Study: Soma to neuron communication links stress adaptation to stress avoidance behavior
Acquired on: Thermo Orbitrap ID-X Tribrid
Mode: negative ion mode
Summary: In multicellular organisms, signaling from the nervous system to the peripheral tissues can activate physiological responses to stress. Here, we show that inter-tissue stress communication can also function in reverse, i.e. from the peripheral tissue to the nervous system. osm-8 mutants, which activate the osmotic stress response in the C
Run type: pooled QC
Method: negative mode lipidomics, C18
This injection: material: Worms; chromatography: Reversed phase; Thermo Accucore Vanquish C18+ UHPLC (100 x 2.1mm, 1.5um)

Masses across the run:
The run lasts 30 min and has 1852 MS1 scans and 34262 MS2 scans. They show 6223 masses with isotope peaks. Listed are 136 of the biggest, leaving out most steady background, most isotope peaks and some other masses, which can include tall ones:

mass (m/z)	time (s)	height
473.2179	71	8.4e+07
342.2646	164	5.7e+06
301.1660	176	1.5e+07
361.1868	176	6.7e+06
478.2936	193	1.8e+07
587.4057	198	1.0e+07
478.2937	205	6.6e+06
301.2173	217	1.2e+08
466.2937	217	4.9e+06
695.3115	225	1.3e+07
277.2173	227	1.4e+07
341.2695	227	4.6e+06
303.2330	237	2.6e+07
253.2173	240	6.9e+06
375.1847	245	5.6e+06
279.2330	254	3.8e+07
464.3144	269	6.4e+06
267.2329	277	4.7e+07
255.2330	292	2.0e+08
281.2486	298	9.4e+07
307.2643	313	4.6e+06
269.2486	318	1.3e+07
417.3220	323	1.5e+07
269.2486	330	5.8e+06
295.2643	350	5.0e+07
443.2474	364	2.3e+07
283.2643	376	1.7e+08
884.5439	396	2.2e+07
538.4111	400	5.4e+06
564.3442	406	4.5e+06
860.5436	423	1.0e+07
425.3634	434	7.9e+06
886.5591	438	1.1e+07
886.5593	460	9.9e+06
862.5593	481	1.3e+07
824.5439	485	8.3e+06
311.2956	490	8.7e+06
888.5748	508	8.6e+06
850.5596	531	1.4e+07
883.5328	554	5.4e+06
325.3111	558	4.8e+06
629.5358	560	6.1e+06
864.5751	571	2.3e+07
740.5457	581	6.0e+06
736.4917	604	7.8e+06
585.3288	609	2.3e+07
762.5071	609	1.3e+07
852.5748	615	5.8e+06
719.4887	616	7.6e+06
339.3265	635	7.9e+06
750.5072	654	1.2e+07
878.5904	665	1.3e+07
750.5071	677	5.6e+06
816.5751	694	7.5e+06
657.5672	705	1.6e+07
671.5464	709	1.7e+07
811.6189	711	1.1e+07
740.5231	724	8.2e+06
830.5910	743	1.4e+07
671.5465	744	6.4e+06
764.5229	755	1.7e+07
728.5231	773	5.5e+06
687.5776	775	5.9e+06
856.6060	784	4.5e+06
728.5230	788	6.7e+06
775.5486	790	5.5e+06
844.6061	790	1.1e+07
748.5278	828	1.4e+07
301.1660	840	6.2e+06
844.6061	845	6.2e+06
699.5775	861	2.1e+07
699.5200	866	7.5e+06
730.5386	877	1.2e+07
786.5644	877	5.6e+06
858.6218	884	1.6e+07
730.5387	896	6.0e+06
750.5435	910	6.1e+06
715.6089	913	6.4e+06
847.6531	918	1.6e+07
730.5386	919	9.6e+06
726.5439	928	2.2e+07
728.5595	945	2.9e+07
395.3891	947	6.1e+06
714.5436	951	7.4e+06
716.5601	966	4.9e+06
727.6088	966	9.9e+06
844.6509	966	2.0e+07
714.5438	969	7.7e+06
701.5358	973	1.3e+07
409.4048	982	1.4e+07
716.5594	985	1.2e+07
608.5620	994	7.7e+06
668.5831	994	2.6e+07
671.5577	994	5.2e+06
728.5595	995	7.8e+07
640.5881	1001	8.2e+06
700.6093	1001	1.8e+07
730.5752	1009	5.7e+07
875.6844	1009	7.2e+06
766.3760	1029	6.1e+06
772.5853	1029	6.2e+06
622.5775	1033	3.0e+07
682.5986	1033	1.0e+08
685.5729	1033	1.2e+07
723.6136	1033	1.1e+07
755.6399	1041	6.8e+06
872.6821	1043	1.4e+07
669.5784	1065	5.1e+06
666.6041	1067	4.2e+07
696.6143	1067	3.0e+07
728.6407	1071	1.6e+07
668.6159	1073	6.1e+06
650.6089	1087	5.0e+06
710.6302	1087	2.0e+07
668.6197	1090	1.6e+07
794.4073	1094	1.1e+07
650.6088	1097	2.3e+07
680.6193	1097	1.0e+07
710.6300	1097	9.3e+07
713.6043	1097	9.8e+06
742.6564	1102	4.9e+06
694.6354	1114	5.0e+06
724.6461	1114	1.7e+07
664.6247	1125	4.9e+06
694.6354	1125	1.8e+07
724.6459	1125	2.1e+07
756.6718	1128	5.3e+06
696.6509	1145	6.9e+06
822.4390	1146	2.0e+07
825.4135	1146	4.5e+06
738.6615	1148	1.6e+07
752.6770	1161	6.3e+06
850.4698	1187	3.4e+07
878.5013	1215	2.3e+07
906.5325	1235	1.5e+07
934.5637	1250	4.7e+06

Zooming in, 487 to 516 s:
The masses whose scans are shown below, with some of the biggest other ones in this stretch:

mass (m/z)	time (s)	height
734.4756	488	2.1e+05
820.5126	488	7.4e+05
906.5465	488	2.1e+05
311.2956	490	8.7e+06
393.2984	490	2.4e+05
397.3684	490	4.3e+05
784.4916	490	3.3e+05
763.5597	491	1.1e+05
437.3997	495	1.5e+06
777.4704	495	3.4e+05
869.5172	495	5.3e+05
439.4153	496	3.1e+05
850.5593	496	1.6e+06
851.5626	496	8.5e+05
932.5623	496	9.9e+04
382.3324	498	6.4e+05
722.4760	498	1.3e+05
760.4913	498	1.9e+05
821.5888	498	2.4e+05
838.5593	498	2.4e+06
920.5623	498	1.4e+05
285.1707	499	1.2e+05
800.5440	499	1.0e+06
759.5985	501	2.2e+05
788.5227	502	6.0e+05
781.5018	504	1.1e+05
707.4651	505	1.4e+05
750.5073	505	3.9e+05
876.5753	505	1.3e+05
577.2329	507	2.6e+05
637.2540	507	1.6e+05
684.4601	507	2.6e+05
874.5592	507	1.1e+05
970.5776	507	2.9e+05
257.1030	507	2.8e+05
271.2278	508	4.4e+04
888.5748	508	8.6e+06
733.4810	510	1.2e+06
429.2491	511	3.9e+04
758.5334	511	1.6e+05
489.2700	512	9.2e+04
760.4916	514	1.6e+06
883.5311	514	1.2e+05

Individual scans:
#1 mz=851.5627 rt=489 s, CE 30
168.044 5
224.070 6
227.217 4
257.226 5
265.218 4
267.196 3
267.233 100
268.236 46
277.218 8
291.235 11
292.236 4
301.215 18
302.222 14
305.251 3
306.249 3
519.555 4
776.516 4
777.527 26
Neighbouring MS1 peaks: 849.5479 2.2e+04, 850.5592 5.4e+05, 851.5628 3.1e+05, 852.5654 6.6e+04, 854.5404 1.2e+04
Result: Tentative composition C47H81NO10P-. What was isolated is the M+1 isotope of that ion.

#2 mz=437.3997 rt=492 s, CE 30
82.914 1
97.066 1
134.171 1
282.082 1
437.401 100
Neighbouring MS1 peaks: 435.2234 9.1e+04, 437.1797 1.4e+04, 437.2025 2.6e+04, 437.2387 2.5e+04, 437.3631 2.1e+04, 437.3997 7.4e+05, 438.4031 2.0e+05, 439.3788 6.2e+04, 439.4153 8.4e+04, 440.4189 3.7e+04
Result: Tentative composition C28H53O3-.

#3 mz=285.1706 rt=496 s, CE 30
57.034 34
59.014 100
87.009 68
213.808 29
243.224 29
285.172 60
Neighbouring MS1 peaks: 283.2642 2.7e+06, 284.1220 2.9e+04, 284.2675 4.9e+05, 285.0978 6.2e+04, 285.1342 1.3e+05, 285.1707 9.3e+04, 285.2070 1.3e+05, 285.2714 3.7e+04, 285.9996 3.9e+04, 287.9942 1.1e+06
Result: Ion formula C15H25O5-; adduct and structure open.
Assigned peaks:
57.034 = C3H5O-
59.014 = C2H3O2-
87.009 = C3H3O3- loss of C12H22O2
285.172 = precursor

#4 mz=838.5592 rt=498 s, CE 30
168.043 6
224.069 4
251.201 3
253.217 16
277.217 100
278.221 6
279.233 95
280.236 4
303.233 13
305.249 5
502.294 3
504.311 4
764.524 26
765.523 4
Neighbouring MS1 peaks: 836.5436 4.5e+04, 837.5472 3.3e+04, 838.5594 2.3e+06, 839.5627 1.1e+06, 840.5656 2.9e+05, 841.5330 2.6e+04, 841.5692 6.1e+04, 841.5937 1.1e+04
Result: Fragments are those of a phosphatidylcholine. Mass fits PC 18:2_18:3, C44H78NO8P, as [M+CH3COO]-.
Assigned peaks:
168.043 = C4H11NO4P-
253.217 = C16H29O2-
277.217 = C18H29O2-
279.233 = C18H31O2-
303.233 = C20H31O2-
305.249 = C20H33O2-
504.311 = C25H47NO7P-
764.524 = C43H75NO8P- loss of C3H6O2

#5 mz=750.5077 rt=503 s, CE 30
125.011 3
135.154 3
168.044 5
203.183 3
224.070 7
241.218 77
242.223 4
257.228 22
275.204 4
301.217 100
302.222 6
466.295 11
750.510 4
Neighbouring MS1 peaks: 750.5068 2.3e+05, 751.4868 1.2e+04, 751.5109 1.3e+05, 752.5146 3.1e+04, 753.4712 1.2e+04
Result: C42H73NO8P-; most likely C42H74NO8P as [M-H]-. No structure assigned.
Assigned peaks:
168.044 = C4H11NO4P-
224.070 = C7H15NO5P-
241.218 = C15H29O2-
257.228 = C19H29-
301.217 = C20H29O2-
466.295 = C22H45NO7P-
750.510 = precursor
Chance of each structure for C42H74NO8P [M-H]-:
0.24 PE-NMe2(15:0/20:5(5Z,8Z,11Z,14Z,17Z)), CCC=CCC=CCC=CCC=CCC=CCCCC(=O)OC(COC(=O)CCCCCCCCCCCCCC)COP(=O)(O)OCCN(C)C
0.23 PE-NMe2(20:5(5Z,8Z,11Z,14Z,17Z)/15:0), CCC=CCC=CCC=CCC=CCC=CCCCC(=O)OCC(COP(=O)(O)OCCN(C)C)OC(=O)CCCCCCCCCCCCCC
0.53 not listed

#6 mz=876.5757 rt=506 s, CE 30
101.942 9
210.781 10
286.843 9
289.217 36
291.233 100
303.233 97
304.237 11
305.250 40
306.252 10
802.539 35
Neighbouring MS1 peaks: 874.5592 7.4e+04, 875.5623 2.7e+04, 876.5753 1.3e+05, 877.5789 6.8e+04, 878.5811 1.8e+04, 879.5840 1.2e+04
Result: [M+CH3COO]- of PC 39:7, C47H80NO8P (rule-based lipid annotation). Only the total of carbons and double bonds is known.
Assigned peaks:
289.217 = C19H29O2-
291.233 = C19H31O2-
303.233 = C20H31O2-
802.539 = C46H77NO8P- loss of C3H6O2

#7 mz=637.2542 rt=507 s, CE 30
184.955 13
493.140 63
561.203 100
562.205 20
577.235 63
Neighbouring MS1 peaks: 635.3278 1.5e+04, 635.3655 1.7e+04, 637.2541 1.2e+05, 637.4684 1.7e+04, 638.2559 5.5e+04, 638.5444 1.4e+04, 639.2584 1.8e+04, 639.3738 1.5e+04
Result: Precursor ion composition C35H39F2N2O5S-; no structure assigned.
Assigned peaks:
493.140 = C27H23F2N2O3S- loss of C8H16O2
561.203 = C32H31F2N2O3S- loss of C3H8O2
577.235 = C33H35F2N2O3S- loss of C2H4O2

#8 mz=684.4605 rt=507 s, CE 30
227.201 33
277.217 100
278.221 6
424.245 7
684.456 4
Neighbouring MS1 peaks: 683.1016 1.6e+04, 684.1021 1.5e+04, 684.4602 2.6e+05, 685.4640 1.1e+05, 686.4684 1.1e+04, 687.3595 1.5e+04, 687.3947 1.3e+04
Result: C37H67NO8P-; most likely C37H68NO8P as [M-H]-. No structure assigned. Likely class: Glycerophospholipids.
Assigned peaks:
227.201 = C14H27O2-
277.217 = C18H29O2-
684.456 = precursor

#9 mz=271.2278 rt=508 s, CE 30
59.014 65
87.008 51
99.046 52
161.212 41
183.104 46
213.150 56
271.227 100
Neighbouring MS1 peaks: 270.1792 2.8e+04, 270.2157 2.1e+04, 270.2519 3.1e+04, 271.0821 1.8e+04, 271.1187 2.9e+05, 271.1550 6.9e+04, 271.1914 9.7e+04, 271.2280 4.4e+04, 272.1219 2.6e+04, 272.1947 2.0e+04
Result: Tentative composition C16H31O3-. This ion alone may not settle the call. The spectrum may be mixed.
Assigned peaks:
59.014 = C2H3O2-
87.008 = C3H3O3- loss of C13H28
99.046 = C5H7O2- loss of C11H24O
213.150 = C12H21O3- loss of C4H10
271.227 = precursor

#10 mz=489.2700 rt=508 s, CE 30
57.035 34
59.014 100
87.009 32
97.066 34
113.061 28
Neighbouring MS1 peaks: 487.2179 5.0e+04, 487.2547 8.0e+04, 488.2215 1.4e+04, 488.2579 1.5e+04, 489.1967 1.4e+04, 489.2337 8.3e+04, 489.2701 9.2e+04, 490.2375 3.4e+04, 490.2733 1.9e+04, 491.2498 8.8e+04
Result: Ion formula C24H41O10-; adduct and structure open.
Assigned peaks:
57.035 = C3H5O-
59.014 = C2H3O2-
87.009 = C3H3O3-
97.066 = C6H9O-
113.061 = C6H9O2-

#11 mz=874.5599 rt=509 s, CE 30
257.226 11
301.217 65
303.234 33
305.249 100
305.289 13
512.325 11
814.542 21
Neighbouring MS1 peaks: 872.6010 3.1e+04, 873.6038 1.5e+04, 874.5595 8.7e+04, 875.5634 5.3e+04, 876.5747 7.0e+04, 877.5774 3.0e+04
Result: Lipid: PC 40:8 (C48H80NO8P, [M+HCOO]-).
Assigned peaks:
301.217 = C20H29O2-
303.234 = C20H31O2-
305.249 = C20H33O2-

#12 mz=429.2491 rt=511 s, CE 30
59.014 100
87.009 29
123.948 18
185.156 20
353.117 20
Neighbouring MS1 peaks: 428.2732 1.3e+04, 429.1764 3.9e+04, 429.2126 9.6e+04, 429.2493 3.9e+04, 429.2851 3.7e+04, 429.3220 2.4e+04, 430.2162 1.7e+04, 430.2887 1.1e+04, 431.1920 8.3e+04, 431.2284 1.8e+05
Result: Ion formula C22H37O8-; adduct and structure open.
Assigned peaks:
59.014 = C2H3O2-
87.009 = C3H3O3-

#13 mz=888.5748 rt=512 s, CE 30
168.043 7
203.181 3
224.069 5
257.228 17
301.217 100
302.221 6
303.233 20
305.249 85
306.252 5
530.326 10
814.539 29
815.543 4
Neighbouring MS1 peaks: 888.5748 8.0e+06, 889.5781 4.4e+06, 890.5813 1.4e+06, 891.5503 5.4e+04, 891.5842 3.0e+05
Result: Fragments are those of a phosphatidylcholine. Mass fits PC 20:3_20:5, C48H80NO8P, as [M+CH3COO]-.
Assigned peaks:
168.043 = C4H11NO4P-
224.069 = C7H15NO5P-
257.228 = C19H29-
301.217 = C20H29O2-
303.233 = C20H31O2-
305.249 = C20H33O2-
530.326 = C27H49NO7P-
814.539 = C47H77NO8P- loss of C3H6O2

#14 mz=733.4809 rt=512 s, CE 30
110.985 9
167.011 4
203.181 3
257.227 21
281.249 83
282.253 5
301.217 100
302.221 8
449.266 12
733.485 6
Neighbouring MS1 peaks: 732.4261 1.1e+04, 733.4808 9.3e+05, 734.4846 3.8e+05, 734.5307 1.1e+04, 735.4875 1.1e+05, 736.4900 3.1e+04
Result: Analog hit: PE 38:6 | [M-H]- | delta -29.0265 | -CH3N. Likely C42H71O8P, observed as [M-H]-.
Assigned peaks:
110.985 = CH4O4P-
167.011 = C4H8O5P-
203.181 = C15H23-
257.227 = C19H29-
281.249 = C18H33O2-
301.217 = C20H29O2-
449.266 = C22H42O7P-
733.485 = precursor

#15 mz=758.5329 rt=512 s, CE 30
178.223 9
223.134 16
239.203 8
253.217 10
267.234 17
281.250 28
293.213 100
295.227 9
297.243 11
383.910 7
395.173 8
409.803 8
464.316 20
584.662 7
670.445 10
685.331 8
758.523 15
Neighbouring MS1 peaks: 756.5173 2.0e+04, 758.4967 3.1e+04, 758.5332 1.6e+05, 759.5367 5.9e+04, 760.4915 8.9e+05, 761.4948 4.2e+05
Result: Ion formula C41H77NO9P-; adduct and structure open. Likely class: Glycerophospholipids.
Assigned peaks:
223.134 = C13H19O3-
253.217 = C16H29O2-
293.213 = C18H29O3-
295.227 = C18H31O3-
297.243 = C18H33O3-
464.316 = C23H47NO6P-
670.445 = C36H65NO8P- loss of C5H12O

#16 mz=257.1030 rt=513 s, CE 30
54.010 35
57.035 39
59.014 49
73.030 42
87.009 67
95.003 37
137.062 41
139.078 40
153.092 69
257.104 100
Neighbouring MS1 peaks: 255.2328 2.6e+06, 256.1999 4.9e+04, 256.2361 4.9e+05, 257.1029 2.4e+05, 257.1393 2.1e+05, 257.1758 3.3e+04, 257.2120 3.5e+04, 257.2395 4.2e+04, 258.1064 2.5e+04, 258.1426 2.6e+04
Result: Ion formula C12H17O6-; adduct and structure open.
Assigned peaks:
57.035 = C3H5O-
59.014 = C2H3O2- loss of C10H14O4
73.030 = C3H5O2- loss of C9H12O4
87.009 = C3H3O3- loss of C9H14O3
153.092 = C9H13O2- loss of C3H4O4
257.104 = precursor

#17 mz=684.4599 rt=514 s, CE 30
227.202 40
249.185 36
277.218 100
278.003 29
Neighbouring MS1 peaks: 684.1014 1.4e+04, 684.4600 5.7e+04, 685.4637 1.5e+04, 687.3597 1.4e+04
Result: Lipid PE 32:3 (C37H68NO8P, [M-H]-); chains and positions are not fixed.
Assigned peaks:
227.202 = C14H27O2-
277.218 = C18H29O2-

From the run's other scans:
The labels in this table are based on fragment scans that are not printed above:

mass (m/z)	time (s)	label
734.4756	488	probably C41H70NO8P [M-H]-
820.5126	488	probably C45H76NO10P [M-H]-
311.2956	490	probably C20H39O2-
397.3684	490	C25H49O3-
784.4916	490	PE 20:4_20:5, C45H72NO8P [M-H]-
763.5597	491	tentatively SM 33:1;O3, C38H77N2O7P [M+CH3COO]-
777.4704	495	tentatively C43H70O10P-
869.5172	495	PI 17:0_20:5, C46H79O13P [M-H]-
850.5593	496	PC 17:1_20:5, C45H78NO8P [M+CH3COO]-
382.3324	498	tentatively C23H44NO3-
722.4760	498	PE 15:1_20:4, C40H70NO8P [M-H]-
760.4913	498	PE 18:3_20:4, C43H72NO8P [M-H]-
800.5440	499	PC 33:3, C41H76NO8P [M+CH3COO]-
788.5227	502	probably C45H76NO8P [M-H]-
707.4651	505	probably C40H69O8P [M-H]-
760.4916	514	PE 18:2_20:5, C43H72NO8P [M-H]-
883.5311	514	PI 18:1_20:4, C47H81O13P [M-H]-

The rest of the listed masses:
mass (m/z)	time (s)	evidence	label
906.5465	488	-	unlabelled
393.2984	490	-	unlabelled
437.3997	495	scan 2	tentatively C28H53O3-
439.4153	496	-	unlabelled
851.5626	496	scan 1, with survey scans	probably an isotope peak of 850.5593
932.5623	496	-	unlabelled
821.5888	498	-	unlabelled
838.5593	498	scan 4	PC 18:2_18:3, C44H78NO8P [M+CH3COO]-
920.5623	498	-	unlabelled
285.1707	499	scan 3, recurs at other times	C15H25O5- (perhaps background, or a peak's tail)
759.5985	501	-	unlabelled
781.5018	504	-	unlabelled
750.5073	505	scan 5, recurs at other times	probably C42H74NO8P [M-H]- (perhaps background, or a peak's tail)
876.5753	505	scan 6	PC 39:7, C47H80NO8P [M+CH3COO]-
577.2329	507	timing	probably an in-source fragment of the molecule that gives 637.2540 (C35H39F2N2O5S-)
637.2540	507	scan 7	C35H39F2N2O5S-
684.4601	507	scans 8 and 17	PE 32:3, C37H68NO8P [M-H]-
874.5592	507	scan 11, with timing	probably [M+HCOO]- of the molecule that gives 888.5748 (PC 20:3_20:5)
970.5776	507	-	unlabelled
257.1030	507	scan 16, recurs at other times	C12H17O6- (perhaps background, or a peak's tail)
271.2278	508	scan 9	tentatively C16H31O3- (the spectrum may be mixed)
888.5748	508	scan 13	PC 20:3_20:5, C48H80NO8P [M+CH3COO]-
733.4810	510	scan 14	probably C42H71O8P [M-H]-
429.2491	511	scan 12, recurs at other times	C22H37O8- (perhaps background, or a peak's tail)
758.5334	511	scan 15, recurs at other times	C41H77NO9P- (perhaps background, or a peak's tail)
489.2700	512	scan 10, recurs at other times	C24H41O10- (perhaps background, or a peak's tail)

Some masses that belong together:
- At 508 s, 2 masses probably come from one molecule, PC 20:3_20:5 (C48H80NO8P): 888.5748 [M+CH3COO]- and 874.5592 [M+HCOO]-.